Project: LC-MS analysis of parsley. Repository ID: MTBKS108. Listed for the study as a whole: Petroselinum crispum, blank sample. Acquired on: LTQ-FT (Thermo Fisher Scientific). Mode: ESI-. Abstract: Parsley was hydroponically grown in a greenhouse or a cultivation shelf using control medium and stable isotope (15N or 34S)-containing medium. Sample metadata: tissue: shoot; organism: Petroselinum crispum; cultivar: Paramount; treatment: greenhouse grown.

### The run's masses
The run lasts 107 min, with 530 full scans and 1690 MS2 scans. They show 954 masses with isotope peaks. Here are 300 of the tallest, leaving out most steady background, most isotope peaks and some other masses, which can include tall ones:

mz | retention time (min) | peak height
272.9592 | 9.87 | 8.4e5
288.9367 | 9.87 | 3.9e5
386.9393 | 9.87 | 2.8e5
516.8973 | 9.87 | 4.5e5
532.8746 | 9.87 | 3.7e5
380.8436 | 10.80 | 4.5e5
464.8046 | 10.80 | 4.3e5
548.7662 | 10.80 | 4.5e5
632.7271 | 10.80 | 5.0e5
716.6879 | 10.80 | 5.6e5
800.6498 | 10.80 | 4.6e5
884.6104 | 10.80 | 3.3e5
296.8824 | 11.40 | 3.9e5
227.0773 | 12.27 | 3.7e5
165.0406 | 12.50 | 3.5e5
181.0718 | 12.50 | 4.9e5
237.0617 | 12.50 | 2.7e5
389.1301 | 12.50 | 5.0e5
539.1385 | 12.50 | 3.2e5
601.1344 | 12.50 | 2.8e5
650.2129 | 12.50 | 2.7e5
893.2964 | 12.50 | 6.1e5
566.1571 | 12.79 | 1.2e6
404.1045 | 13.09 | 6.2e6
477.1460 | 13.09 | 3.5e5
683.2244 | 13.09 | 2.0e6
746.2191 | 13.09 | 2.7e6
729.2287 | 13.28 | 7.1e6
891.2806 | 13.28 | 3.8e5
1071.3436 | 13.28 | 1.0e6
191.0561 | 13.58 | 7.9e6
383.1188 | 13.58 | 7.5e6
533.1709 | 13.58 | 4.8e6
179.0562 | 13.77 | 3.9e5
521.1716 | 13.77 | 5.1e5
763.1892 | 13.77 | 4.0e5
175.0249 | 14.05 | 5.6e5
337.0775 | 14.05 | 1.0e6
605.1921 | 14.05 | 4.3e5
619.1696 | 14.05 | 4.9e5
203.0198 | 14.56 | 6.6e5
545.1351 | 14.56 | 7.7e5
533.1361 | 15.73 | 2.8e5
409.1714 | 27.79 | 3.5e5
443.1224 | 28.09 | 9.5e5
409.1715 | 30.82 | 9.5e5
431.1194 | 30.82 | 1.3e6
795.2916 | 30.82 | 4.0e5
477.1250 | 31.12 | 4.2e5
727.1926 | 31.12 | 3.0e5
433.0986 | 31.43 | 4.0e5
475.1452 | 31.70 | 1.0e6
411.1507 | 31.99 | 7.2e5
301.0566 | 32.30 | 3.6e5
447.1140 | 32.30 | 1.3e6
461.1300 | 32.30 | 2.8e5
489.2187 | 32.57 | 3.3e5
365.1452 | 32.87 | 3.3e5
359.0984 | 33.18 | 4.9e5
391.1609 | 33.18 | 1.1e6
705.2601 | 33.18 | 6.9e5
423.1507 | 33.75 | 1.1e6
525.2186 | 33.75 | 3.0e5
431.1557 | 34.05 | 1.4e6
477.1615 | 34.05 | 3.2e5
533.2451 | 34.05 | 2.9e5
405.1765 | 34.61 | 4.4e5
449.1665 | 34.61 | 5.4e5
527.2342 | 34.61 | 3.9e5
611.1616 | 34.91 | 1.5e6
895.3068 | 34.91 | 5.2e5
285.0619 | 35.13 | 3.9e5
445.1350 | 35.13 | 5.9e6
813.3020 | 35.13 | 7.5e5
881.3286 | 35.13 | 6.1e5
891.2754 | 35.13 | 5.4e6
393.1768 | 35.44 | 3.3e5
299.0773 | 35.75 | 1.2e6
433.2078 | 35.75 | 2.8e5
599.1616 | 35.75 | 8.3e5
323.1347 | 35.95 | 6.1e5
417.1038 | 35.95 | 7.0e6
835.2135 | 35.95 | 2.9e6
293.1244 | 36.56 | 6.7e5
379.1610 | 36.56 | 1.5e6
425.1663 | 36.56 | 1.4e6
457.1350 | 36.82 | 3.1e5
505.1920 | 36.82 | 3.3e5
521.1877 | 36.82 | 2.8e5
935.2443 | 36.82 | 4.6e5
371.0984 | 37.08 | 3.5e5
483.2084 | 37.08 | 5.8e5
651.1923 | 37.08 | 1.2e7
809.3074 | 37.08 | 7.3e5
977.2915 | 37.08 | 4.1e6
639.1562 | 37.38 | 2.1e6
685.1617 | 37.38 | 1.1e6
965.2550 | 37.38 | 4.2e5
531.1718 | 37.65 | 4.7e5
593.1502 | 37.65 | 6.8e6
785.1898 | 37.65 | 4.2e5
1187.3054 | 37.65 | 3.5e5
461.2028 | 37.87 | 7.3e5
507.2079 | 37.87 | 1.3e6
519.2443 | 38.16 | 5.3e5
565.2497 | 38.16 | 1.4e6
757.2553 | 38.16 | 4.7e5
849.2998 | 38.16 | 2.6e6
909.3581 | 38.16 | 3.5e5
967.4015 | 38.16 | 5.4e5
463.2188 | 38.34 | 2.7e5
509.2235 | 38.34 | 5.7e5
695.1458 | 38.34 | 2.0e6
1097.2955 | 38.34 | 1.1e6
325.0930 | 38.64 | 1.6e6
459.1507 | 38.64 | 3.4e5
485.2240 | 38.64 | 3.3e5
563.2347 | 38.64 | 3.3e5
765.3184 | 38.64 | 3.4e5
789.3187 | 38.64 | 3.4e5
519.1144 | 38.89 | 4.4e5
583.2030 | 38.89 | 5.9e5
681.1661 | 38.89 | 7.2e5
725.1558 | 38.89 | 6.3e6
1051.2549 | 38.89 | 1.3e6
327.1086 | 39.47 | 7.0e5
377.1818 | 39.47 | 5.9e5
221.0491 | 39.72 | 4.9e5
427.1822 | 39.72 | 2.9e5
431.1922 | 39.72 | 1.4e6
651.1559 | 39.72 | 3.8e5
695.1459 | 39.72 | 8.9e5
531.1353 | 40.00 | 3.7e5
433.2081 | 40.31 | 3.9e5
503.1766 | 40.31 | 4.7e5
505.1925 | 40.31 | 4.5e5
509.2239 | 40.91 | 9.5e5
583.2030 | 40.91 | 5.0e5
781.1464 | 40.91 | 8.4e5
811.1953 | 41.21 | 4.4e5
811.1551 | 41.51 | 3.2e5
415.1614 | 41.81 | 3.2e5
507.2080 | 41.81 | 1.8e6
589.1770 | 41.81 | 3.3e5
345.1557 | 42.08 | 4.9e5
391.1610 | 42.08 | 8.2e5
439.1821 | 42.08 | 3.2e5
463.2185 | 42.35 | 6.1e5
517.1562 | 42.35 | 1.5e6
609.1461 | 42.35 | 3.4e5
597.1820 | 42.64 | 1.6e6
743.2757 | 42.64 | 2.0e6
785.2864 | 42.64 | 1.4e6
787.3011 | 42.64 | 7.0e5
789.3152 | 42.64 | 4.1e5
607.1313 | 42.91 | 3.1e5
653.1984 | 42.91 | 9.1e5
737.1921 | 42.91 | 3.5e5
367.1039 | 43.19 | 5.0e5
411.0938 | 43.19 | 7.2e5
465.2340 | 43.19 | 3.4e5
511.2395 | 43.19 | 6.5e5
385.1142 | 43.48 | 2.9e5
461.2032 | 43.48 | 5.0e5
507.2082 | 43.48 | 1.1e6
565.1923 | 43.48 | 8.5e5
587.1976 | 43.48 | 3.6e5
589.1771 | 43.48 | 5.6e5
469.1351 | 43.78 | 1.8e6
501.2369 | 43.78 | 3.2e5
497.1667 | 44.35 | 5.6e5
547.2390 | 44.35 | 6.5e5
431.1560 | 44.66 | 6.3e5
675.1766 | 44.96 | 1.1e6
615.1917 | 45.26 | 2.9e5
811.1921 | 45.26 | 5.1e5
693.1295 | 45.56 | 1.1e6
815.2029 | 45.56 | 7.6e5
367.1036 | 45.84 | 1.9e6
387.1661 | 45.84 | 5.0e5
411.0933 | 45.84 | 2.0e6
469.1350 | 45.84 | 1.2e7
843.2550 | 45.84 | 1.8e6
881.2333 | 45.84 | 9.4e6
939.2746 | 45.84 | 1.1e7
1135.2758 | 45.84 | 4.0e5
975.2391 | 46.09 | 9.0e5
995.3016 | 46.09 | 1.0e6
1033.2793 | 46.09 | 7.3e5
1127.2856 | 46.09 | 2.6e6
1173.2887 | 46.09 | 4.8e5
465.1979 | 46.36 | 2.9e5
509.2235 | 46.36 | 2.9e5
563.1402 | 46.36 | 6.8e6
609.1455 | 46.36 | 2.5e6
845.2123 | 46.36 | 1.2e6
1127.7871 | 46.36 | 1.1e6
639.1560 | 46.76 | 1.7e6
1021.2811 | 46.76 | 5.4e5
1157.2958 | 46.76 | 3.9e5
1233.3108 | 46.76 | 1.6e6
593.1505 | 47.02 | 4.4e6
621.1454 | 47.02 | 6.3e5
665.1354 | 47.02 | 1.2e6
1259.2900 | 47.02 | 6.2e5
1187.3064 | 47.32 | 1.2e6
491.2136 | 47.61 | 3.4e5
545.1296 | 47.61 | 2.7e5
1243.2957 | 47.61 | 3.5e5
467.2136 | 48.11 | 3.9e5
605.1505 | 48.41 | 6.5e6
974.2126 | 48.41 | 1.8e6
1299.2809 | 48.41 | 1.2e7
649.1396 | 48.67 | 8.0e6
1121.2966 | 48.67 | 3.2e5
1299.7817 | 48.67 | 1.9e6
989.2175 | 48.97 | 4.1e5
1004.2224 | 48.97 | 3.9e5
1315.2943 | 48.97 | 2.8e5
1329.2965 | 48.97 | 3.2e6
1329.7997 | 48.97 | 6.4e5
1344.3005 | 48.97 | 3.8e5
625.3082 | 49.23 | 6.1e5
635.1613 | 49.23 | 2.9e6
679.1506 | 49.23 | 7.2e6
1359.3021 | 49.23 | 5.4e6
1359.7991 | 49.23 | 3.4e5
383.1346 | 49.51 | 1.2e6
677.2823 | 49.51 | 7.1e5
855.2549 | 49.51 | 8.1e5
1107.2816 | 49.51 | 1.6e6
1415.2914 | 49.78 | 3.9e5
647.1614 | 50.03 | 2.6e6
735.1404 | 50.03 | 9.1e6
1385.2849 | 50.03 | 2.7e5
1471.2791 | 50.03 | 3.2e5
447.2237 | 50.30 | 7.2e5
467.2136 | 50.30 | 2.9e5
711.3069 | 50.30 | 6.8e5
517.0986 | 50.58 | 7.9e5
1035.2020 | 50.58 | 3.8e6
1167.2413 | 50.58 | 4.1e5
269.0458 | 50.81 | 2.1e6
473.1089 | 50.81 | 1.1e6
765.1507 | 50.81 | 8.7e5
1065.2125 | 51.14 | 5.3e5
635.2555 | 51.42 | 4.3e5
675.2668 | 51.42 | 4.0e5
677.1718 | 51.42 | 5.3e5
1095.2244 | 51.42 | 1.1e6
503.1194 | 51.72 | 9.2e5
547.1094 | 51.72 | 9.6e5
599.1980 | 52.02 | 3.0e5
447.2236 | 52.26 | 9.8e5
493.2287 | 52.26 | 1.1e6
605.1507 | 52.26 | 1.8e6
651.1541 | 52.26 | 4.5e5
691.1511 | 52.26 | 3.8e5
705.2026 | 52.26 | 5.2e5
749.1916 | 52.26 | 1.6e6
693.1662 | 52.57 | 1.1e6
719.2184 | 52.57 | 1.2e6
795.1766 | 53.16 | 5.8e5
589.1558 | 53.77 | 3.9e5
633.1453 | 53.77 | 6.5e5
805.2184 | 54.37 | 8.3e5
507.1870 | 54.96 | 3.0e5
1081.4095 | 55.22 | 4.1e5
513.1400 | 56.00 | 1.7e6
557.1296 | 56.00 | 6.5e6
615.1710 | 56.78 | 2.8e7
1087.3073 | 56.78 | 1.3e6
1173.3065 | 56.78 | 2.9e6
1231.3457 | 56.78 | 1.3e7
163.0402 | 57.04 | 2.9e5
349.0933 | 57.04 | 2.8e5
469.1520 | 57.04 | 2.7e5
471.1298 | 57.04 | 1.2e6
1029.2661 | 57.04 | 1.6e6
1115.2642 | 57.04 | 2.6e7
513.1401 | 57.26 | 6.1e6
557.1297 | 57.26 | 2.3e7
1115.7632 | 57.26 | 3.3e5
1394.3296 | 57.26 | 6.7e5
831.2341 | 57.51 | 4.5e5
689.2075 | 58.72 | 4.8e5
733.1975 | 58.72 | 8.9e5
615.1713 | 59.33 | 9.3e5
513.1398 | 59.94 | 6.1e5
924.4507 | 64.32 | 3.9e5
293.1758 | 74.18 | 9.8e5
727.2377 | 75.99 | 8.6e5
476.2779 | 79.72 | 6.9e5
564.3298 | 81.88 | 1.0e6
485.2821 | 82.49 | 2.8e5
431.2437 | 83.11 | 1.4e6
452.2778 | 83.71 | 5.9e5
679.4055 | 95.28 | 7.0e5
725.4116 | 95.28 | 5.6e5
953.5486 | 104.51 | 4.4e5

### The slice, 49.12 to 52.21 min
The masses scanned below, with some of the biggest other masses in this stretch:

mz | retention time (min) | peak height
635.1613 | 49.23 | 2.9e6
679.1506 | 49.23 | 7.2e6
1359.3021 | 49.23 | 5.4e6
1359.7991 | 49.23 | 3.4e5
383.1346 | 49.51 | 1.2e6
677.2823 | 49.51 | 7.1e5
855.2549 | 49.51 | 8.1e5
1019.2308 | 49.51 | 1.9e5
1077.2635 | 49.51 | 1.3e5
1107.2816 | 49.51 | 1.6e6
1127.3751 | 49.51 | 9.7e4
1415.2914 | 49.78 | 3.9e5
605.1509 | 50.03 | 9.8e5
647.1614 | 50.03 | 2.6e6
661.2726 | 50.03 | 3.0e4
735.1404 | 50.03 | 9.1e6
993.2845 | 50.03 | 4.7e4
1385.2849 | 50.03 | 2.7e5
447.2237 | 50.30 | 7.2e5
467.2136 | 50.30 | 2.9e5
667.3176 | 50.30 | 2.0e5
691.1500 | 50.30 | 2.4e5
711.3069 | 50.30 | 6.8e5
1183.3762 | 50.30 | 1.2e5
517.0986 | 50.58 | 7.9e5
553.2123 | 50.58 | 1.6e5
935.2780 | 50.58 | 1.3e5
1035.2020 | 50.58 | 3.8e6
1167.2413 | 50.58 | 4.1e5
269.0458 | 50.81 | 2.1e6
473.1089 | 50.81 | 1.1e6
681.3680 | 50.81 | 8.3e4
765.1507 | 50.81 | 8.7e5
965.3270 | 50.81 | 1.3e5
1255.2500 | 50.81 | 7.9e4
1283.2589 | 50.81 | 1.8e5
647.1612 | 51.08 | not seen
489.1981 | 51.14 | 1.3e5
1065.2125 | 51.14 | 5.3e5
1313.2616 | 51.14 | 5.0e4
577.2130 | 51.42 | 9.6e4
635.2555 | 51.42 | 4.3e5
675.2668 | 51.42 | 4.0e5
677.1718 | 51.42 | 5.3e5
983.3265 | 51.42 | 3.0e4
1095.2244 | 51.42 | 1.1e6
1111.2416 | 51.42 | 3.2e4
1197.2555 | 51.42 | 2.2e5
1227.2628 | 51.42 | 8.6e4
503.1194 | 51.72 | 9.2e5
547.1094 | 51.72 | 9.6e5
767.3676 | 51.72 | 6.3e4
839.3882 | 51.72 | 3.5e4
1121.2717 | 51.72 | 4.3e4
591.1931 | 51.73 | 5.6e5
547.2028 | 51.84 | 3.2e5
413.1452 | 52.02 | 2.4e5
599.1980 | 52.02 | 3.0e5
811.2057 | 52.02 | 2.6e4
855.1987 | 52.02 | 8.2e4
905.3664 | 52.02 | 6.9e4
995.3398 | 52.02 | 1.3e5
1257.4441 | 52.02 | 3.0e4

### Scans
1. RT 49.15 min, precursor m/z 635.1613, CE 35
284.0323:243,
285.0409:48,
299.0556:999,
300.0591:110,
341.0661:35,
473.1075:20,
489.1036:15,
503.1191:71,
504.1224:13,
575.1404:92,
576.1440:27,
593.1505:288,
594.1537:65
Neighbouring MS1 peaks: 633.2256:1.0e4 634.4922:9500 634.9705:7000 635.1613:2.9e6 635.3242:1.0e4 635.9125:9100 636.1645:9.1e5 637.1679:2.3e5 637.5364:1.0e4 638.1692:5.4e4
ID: Tentatively COc1ccc(-c2cc(=O)c3c(O)cc(OC4OC(COC(C)=O)C(O)C(O)C4OC4OCC(O)(CO)C4O)cc3o2)cc1O or a related isomer (C29H32O16, [M-H]-). Class: Flavonoids.
Fragment ions: m/z 284.0323 C15H8O6-•; m/z 285.0409 C15H9O6-; m/z 299.0556 C16H11O6-; m/z 503.1191 C24H23O12-; m/z 575.1404 C27H27O14- (loss of C2H4O2); m/z 593.1505 C27H29O15- (loss of C2H2O)

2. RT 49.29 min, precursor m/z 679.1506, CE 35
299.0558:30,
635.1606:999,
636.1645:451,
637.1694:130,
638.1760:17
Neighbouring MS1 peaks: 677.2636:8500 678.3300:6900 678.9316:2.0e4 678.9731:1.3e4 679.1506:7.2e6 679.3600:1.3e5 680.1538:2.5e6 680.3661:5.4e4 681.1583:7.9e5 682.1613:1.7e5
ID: The ion is C30H31O18-.
Fragment ions: m/z 635.1606 C29H31O16- (loss of CO2)
Possible structures for C30H32O18 [M-H]- (probability): Kaempferol 3-(6G-malonylneohesperidoside), CC1OC(OC2C(Oc3c(-c4ccc(O)cc4)oc4cc(O)cc(O)c4c3=O)OC(COC(=O)CC(=O)O)C(O)C2O)C(O)C(O)C1O 10%; Luteolin 7-(6''-malonylneohesperidoside), CC1OC(OC2C(Oc3cc(O)c4c(=O)cc(-c5ccc(O)c(O)c5)oc4c3)OC(COC(=O)CC(=O)O)C(O)C2O)C(O)C(O)C1O 4%; something else 86%

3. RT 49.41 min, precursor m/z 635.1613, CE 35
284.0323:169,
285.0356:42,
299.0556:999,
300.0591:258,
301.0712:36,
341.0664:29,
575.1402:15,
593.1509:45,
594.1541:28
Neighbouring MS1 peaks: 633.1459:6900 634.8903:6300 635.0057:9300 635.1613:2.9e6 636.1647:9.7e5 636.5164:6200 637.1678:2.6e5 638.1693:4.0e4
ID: Comes out with scan 2, which has this ion among its fragments, so it may be a piece formed before the scan. Going by this scan only: Tentatively COc1ccc(-c2cc(=O)c3c(O)cc(OC4OC(COC(C)=O)C(O)C(O)C4OC4OCC(O)(CO)C4O)cc3o2)cc1O or a related isomer (C29H32O16, [M-H]-). Class: Flavonoids.
Fragment ions: m/z 284.0323 C15H8O6-•; m/z 299.0556 C16H11O6-; m/z 593.1509 C27H29O15- (loss of C2H2O)

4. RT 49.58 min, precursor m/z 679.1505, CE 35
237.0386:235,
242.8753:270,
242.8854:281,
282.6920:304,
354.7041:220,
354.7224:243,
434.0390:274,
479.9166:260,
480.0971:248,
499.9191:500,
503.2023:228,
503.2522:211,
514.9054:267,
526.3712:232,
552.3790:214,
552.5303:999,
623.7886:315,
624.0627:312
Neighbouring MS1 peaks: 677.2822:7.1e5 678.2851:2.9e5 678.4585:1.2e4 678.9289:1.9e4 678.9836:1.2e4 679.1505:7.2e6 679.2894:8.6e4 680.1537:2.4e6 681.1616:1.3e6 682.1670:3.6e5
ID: Best ion formula, uncertain: C30H31O18-. A better scan would help confirm this. Much of the strong signal is not assigned to this ion.

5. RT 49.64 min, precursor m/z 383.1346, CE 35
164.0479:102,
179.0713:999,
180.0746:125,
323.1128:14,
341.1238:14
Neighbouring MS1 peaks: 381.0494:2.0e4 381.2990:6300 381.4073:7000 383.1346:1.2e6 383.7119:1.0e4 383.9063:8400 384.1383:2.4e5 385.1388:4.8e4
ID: Likely formula C18H24O9 ([M-H]-, ion C18H23O9-).
Fragment ions: m/z 164.0479 C9H8O3-•; m/z 179.0713 C10H11O3-

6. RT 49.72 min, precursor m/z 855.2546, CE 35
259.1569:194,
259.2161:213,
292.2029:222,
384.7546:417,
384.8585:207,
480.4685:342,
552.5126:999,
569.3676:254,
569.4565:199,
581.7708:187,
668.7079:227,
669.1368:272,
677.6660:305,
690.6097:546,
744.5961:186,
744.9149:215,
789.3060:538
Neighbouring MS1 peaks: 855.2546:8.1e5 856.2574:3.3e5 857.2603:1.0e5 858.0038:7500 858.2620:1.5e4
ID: Best ion formula, uncertain: C38H47O22-. A better scan would help confirm this. Much of the strong signal is not assigned to this ion.

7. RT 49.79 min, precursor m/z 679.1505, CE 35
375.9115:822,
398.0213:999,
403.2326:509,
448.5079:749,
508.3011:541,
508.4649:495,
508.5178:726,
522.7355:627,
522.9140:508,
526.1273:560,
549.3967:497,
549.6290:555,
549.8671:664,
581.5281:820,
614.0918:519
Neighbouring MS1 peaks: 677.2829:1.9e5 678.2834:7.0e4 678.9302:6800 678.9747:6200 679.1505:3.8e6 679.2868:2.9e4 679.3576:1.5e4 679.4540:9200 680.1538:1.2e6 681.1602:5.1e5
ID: Best ion formula, uncertain: C30H31O18-. A better scan would help confirm this. Much of the strong signal is not assigned to this ion.

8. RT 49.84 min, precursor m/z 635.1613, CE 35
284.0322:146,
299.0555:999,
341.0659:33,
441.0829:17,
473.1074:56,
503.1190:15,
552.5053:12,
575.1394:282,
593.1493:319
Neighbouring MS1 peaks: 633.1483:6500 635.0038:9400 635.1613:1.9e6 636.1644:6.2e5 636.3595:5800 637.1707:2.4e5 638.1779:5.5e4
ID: This mass peaks at the same time as that of scan 2, which has this ion among its fragments, so it may be a piece broken off in the ion source. Without that clue: The ion is C29H31O16-. Class: Flavonoids.
Fragment ions: m/z 284.0322 C15H8O6-•; m/z 299.0555 C16H11O6-; m/z 473.1074 C23H21O11-; m/z 575.1394 C27H27O14- (loss of C2H4O2); m/z 593.1493 C27H29O15- (loss of C2H2O)

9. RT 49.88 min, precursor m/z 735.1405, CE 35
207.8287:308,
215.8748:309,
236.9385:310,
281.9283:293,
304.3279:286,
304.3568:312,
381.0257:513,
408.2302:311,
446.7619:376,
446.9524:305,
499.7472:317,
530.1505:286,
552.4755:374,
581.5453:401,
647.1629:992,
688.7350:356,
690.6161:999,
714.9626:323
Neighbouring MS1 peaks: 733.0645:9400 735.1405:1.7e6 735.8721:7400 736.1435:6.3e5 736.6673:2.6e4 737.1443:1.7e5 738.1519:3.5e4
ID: Best ion formula, uncertain: C32H31O20-. Much of the strong signal is not assigned to this ion.

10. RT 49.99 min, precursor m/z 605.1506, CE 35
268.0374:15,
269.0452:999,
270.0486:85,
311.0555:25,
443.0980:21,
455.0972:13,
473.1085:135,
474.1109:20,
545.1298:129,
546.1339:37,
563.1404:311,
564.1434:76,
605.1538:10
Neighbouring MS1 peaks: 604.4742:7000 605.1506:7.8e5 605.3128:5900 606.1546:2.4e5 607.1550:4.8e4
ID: The ion is C28H29O15-.
Fragment ions: m/z 269.0452 C15H9O5-; m/z 473.1085 C23H21O11-; m/z 545.1298 C26H25O13- (loss of C2H4O2); m/z 563.1404 C26H27O14- (loss of C2H2O); m/z 605.1538 precursor

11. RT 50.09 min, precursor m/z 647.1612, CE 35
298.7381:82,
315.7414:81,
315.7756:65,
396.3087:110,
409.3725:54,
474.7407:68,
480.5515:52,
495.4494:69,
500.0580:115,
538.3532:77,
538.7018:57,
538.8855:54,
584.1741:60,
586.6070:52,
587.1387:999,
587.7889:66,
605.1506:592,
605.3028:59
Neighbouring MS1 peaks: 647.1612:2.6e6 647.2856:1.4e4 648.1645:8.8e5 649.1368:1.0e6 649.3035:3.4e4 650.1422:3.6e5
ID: This mass peaks at the same time as that of scan 9, whose fragments include this mass, so it may be a piece formed before the scan. From this scan alone: Best ion formula, uncertain: C30H31O16-.
Fragment ions: m/z 500.0580 C23H16O13-•; m/z 587.1387 C28H27O14- (loss of C2H4O2); m/z 605.1506 C28H29O15- (loss of C2H2O)

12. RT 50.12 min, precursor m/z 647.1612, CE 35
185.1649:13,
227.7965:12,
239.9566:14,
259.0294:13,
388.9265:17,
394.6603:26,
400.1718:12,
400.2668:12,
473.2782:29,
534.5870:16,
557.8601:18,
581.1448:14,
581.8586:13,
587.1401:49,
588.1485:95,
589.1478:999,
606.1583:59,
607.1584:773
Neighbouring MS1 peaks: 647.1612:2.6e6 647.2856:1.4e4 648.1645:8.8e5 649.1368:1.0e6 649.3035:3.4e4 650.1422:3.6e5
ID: This mass peaks at the same time as that of scan 9, whose fragments include this mass, so it may be a piece broken off in the ion source. Without that clue: The ion is C30H31O16-. A better scan would help confirm this. Much of the strong signal is not assigned to this ion.

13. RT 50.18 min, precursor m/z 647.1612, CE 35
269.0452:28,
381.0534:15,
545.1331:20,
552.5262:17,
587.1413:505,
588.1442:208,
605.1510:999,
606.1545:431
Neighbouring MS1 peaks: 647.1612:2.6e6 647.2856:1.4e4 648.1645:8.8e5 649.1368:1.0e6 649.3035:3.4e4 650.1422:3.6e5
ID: This mass peaks at the same time as that of scan 9, which has this ion among its fragments, so it may be a piece broken off in the ion source. From this scan alone: The ion is C30H31O16-.
Fragment ions: m/z 587.1413 C28H27O14- (loss of C2H4O2); m/z 605.1510 C28H29O15- (loss of C2H2O)

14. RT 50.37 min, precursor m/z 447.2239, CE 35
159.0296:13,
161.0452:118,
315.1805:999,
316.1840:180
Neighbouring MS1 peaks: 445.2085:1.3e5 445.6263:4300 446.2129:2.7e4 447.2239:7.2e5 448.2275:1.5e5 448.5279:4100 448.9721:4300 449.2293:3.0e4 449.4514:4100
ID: Likely formula C21H36O10 ([M-H]-, ion C21H35O10-).
Fragment ions: m/z 161.0452 C6H9O5-; m/z 315.1805 C16H27O6-
Possible structures for C21H36O10 [M-H]- (probability): CC1(C)C2CCC1(C)C(OC1OC(COC3OCC(O)(CO)C3O)C(O)C(O)C1O)C2 6%; CC1(C)C2CCC(COC3OC(COC4OCC(O)(CO)C4O)C(O)C(O)C3O)C1C2 5%; Linalyl beta-vicianoside, C=CC(C)(CCC=C(C)C)OC1OC(COC2OCC(O)C(O)C2O)C(O)C(O)C1O 4%; something else 85%

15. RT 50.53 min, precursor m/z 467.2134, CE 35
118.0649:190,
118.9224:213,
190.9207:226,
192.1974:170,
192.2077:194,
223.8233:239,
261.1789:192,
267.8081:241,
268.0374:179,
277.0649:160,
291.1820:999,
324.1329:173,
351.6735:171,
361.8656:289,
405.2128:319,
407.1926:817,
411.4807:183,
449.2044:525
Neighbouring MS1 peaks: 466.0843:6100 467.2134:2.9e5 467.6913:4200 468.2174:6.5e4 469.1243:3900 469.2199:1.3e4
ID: Best ion formula, uncertain: C20H35O12-. Much of the strong signal is not assigned to this ion.

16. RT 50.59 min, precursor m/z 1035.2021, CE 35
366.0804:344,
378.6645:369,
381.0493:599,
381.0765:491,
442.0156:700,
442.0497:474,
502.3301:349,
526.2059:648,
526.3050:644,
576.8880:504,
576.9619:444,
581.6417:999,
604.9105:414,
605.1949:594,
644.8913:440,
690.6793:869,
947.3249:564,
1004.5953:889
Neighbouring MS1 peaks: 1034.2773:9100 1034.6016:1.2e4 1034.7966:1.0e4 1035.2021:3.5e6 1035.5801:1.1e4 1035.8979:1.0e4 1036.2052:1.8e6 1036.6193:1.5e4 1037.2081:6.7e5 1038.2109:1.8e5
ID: Best ion formula, uncertain: C48H43O26-. A better scan would help confirm this. Much of the strong signal is not assigned to this ion.

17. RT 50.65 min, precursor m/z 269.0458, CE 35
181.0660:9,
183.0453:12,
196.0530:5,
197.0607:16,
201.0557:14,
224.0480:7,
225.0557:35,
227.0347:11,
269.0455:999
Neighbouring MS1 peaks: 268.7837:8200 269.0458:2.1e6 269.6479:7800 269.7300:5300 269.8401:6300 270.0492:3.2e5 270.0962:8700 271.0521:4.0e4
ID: Likely formula C15H10O5 ([M-H]-, ion C15H9O5-).
Fragment ions: m/z 181.0660 C13H9O- (loss of C2O4); m/z 183.0453 C12H7O2- (loss of C3H2O3); m/z 196.0530 C13H8O2-•; m/z 197.0607 C13H9O2- (loss of C2O3); m/z 224.0480 C14H8O3-•; m/z 225.0557 C14H9O3- (loss of CO2); m/z 227.0347 C13H7O4- (loss of C2H2O); m/z 269.0455 precursor
Possible structures for C15H10O5 [M-H]- (probability): 3-(2,4-dihydroxyphenyl)-7-hydroxychromen-2-one, O=c1oc2cc(O)ccc2cc1-c1ccc(O)cc1O (in silico) 5%; Pelargonidin, [O-]c1cc2c(O)cc(O)cc2[o+]c1-c1ccc(O)cc1 5%; 6,8-dihydroxy-3-(4-hydroxyphenyl)isochromen-1-one, O=c1oc(-c2ccc(O)cc2)cc2cc(O)cc(O)c12 4%; something else 86%

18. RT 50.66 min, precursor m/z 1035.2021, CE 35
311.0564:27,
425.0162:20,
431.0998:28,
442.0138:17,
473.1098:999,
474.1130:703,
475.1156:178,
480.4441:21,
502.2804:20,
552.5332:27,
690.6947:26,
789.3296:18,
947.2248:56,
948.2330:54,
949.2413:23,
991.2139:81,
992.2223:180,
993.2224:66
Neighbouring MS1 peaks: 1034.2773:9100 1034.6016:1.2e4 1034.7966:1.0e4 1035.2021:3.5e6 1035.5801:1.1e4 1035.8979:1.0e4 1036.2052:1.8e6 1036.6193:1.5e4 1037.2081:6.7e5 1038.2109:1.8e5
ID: Best ion formula, uncertain: C48H43O26-. A better scan would help confirm this.
Fragment ions: m/z 473.1098 C23H21O11-; m/z 474.1130 C30H18O6-•; m/z 947.2248 C46H43O22- (loss of C2O4); m/z 991.2139 C47H43O24- (loss of CO2)

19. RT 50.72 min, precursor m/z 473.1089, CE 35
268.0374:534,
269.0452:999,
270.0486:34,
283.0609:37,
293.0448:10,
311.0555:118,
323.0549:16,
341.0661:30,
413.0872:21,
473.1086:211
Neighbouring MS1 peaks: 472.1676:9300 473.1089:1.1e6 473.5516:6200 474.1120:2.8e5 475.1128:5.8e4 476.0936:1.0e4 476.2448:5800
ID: The ion is C23H21O11-.
Fragment ions: m/z 268.0374 C15H8O5-•; m/z 269.0452 C15H9O5-; m/z 311.0555 C17H11O6-; m/z 473.1086 precursor

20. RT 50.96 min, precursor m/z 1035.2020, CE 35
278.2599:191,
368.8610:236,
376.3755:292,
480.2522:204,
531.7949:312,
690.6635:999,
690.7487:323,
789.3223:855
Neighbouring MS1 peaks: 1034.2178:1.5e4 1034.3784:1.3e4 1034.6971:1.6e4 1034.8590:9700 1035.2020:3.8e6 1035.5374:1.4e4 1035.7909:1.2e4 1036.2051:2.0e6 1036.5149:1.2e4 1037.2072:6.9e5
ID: Best ion formula, uncertain: C48H43O26-. A better scan would help confirm this. Much of the strong signal is not assigned to this ion.

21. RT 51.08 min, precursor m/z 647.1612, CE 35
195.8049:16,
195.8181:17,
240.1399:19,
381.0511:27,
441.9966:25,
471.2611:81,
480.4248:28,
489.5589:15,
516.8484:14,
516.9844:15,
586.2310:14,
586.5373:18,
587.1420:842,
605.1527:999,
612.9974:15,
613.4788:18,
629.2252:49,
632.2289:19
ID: Mass differences fit C2H2O to 605.1527, C2H4O2 to 587.1420. Tentative formulas, best first: C30H31O16- 0.77. Top candidate: [M-H]- of C30H32O16. If C30H31O16-: assigned ions: 605.1527 C28H29O15-, 587.1420 C28H27O14-.

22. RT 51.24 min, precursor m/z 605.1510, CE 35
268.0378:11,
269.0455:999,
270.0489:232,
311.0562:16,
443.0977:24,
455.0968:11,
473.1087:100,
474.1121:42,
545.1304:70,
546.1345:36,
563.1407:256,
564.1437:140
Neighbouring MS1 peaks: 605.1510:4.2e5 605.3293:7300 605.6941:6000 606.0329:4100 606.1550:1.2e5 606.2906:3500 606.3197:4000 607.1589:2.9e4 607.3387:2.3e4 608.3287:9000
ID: Likely formula C28H30O15 ([M-H]-, ion C28H29O15-).
Fragment ions: m/z 269.0455 C15H9O5-; m/z 473.1087 C23H21O11-; m/z 545.1304 C26H25O13- (loss of C2H4O2); m/z 563.1407 C26H27O14- (loss of C2H2O)
Possible structures for C28H30O15 [M-H]- (probability): 6''-Acetylapiin, CC(=O)OCC1OC(Oc2cc(O)c3c(=O)cc(-c4ccc(O)cc4)oc3c2)C(OC2OCC(O)(CO)C2O)C(O)C1O 15%; something else 85%

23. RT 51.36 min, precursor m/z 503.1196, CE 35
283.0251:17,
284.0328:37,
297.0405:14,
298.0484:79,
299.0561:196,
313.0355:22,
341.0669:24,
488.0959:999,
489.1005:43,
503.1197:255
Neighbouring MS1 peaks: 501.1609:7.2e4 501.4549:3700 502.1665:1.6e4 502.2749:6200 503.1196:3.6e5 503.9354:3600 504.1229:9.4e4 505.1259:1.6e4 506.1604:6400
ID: The ion is C24H23O12-.
Fragment ions: m/z 299.0561 C16H11O6-; m/z 488.0959 C23H20O12-•; m/z 503.1197 precursor

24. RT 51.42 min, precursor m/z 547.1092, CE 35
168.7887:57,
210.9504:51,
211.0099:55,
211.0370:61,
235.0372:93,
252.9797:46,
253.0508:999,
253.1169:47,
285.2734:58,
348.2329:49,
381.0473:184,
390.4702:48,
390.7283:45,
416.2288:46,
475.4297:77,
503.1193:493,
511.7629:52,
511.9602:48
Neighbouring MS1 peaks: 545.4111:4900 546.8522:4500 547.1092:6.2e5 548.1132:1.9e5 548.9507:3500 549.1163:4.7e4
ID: Best ion formula, uncertain: C25H23O14-.
Fragment ions: m/z 211.0099 C5H7O9-; m/z 253.0508 C15H9O4-; m/z 381.0473 C16H13O11-; m/z 503.1193 C24H23O12- (loss of CO2)

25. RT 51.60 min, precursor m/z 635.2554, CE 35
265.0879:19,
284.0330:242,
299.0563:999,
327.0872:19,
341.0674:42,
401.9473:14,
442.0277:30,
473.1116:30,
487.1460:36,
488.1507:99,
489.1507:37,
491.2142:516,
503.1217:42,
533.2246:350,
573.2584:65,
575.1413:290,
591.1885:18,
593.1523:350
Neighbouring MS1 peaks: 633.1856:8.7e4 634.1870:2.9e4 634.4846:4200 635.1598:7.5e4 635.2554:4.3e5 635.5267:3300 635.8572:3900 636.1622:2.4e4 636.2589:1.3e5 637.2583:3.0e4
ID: Best ion formula, uncertain: C28H43O16-.
Fragment ions: m/z 284.0330 C15H8O6-•; m/z 299.0563 C16H11O6-; m/z 341.0674 C18H13O7-; m/z 491.2142 C22H35O12-; m/z 533.2246 C24H37O13-

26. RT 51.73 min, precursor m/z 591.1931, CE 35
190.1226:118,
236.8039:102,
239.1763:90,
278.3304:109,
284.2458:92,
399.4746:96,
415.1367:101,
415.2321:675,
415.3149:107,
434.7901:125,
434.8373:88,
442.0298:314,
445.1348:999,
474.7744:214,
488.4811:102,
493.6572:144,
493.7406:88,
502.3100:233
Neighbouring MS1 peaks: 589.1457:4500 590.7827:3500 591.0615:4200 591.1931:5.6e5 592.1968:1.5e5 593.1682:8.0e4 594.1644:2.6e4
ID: Best ion formula, uncertain: C25H35O16-.

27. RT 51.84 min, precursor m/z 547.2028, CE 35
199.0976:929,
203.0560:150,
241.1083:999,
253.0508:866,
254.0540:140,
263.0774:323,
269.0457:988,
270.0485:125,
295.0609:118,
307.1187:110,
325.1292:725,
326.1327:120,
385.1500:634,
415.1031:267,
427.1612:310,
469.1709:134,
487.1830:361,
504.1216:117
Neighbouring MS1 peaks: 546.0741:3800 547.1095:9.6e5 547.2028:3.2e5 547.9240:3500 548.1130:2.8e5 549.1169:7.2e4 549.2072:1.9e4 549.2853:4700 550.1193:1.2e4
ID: The ion is C24H35O14-.
Fragment ions: m/z 199.0976 C10H15O4-; m/z 203.0560 C8H11O6-; m/z 241.1083 C12H17O5-; m/z 253.0508 C15H9O4-; m/z 263.0774 C10H15O8-; m/z 269.0457 C15H9O5-; m/z 295.0609 C17H11O5-; m/z 307.1187 C16H19O6-; m/z 325.1292 C16H21O7-; m/z 385.1500 C18H25O9-; m/z 415.1031 C21H19O9-; m/z 427.1612 C20H27O10-; m/z 469.1709 C22H29O11- (loss of C2H6O3); m/z 487.1830 C22H31O12- (loss of C2H4O2)

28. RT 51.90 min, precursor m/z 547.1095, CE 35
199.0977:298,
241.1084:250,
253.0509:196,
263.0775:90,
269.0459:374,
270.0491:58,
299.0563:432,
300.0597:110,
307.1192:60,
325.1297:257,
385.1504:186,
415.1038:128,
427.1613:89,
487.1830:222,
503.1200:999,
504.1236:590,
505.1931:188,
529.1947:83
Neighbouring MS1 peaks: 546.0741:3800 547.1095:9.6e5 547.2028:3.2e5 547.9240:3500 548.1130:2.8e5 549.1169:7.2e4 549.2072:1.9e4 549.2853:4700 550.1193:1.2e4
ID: Likely formula C25H24O14 ([M-H]-, ion C25H23O14-).
Fragment ions: m/z 199.0977 C10H15O4-; m/z 253.0509 C15H9O4-; m/z 263.0775 C10H15O8-; m/z 269.0459 C15H9O5-; m/z 299.0563 C16H11O6-; m/z 415.1038 C21H19O9-; m/z 503.1200 C24H23O12- (loss of CO2)

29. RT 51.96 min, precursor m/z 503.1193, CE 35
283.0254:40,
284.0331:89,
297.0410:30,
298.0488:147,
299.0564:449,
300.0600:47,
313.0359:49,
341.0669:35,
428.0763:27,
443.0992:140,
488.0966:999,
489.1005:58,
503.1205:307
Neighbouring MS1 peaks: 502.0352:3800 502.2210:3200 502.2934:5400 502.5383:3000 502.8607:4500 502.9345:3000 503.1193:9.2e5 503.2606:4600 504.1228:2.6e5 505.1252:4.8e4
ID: Appears at about the same time as scan 28, which has this ion among its fragments, so it may be a piece broken off in the ion source. Going by this scan only: The ion is C24H23O12-.
Fragment ions: m/z 298.0488 C16H10O6-•; m/z 299.0564 C16H11O6-; m/z 313.0359 C16H9O7-; m/z 443.0992 C22H19O10- (loss of C2H4O2); m/z 488.0966 C23H20O12-•; m/z 503.1205 precursor

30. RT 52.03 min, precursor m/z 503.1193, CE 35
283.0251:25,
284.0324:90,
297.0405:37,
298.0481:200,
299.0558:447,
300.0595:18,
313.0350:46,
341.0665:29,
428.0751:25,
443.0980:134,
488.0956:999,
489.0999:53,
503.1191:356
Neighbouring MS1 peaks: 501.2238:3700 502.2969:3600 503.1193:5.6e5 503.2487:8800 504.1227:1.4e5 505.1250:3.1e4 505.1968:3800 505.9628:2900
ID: Elutes with scan 28, which has this ion among its fragments, so it may be a piece broken off in the ion source. Without that clue: The ion is C24H23O12-.
Fragment ions: m/z 298.0481 C16H10O6-•; m/z 299.0558 C16H11O6-; m/z 313.0350 C16H9O7-; m/z 443.0980 C22H19O10- (loss of C2H4O2); m/z 488.0956 C23H20O12-•; m/z 503.1191 precursor

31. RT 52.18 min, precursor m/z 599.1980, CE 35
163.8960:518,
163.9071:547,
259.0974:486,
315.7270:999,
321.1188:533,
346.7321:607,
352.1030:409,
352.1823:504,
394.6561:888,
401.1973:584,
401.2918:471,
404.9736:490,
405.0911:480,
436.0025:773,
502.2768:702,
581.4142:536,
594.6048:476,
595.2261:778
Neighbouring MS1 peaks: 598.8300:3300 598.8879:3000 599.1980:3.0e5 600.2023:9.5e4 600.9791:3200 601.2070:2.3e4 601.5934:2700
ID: Best ion formula, uncertain: C27H35O15-. Much of the strong signal is not assigned to this ion.

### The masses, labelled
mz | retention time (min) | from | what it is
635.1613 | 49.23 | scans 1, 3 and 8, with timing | tentatively COc1ccc(-c2cc(=O)c3c(O)cc(OC4OC(COC(C)=O)C(O)C(O)C4OC4OCC(O)(CO)C4O)cc3o2)cc1O or an isomer, C29H32O16 [M-H]-, though it may just be an in-source fragment of the molecule that gives 679.1506 (C30H31O18-)
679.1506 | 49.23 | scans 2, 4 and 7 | C30H31O18-
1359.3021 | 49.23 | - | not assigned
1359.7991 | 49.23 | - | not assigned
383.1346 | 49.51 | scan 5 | probably C18H24O9 [M-H]-
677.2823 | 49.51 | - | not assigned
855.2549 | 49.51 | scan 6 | tentatively C38H47O22- (the spectrum may be mixed)
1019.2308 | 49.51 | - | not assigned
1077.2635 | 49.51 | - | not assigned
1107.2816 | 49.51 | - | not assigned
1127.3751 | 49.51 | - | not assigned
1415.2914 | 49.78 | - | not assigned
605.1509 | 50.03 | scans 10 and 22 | probably C28H30O15 [M-H]-
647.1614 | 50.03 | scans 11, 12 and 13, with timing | C30H31O16-, probably an in-source fragment of the molecule that gives 735.1404 (tentatively C32H31O20-)
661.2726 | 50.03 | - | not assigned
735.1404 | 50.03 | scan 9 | tentatively C32H31O20- (the spectrum may be mixed)
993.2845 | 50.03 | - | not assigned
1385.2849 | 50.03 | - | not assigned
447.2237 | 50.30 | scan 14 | probably C21H36O10 [M-H]-
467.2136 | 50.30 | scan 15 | tentatively C20H35O12- (the spectrum may be mixed)
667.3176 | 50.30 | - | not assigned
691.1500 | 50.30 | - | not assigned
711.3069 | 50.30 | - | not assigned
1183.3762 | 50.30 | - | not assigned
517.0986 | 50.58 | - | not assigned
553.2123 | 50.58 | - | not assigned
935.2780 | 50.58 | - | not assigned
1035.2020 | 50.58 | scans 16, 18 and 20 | tentatively C48H43O26- (the spectrum may be mixed)
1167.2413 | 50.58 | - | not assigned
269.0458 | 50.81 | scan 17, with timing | C15H9O5-, probably an in-source fragment of the molecule that gives 473.1089 (C23H21O11-)
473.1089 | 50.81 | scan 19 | C23H21O11-
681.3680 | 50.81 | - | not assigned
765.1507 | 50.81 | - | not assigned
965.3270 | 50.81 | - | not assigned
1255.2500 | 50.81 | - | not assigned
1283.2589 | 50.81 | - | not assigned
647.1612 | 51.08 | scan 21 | not assigned
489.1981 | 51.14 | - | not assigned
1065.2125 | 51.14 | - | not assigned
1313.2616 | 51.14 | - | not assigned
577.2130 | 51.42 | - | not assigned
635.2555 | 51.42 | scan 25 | tentatively C28H43O16-
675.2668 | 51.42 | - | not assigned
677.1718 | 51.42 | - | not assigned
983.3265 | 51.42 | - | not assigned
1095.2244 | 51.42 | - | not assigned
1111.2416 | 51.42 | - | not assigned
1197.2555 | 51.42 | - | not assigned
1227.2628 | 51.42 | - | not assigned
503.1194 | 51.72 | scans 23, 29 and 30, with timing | C24H23O12-, probably an in-source fragment of the molecule that gives 547.1094 (C25H24O14)
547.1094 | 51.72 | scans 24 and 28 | probably C25H24O14 [M-H]-
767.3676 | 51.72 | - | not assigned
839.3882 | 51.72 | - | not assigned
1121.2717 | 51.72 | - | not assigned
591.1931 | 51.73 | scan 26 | tentatively C25H35O16-
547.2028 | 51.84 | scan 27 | C24H35O14-
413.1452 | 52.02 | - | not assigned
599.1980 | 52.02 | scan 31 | tentatively C27H35O15- (the spectrum may be mixed)
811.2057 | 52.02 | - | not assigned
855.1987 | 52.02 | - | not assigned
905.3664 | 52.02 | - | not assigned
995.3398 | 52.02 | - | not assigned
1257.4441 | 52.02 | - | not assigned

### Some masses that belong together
- At 51.72 min, 2 masses probably come from one molecule, C25H24O14: 547.1094 [M-H]- and 503.1194 fragment.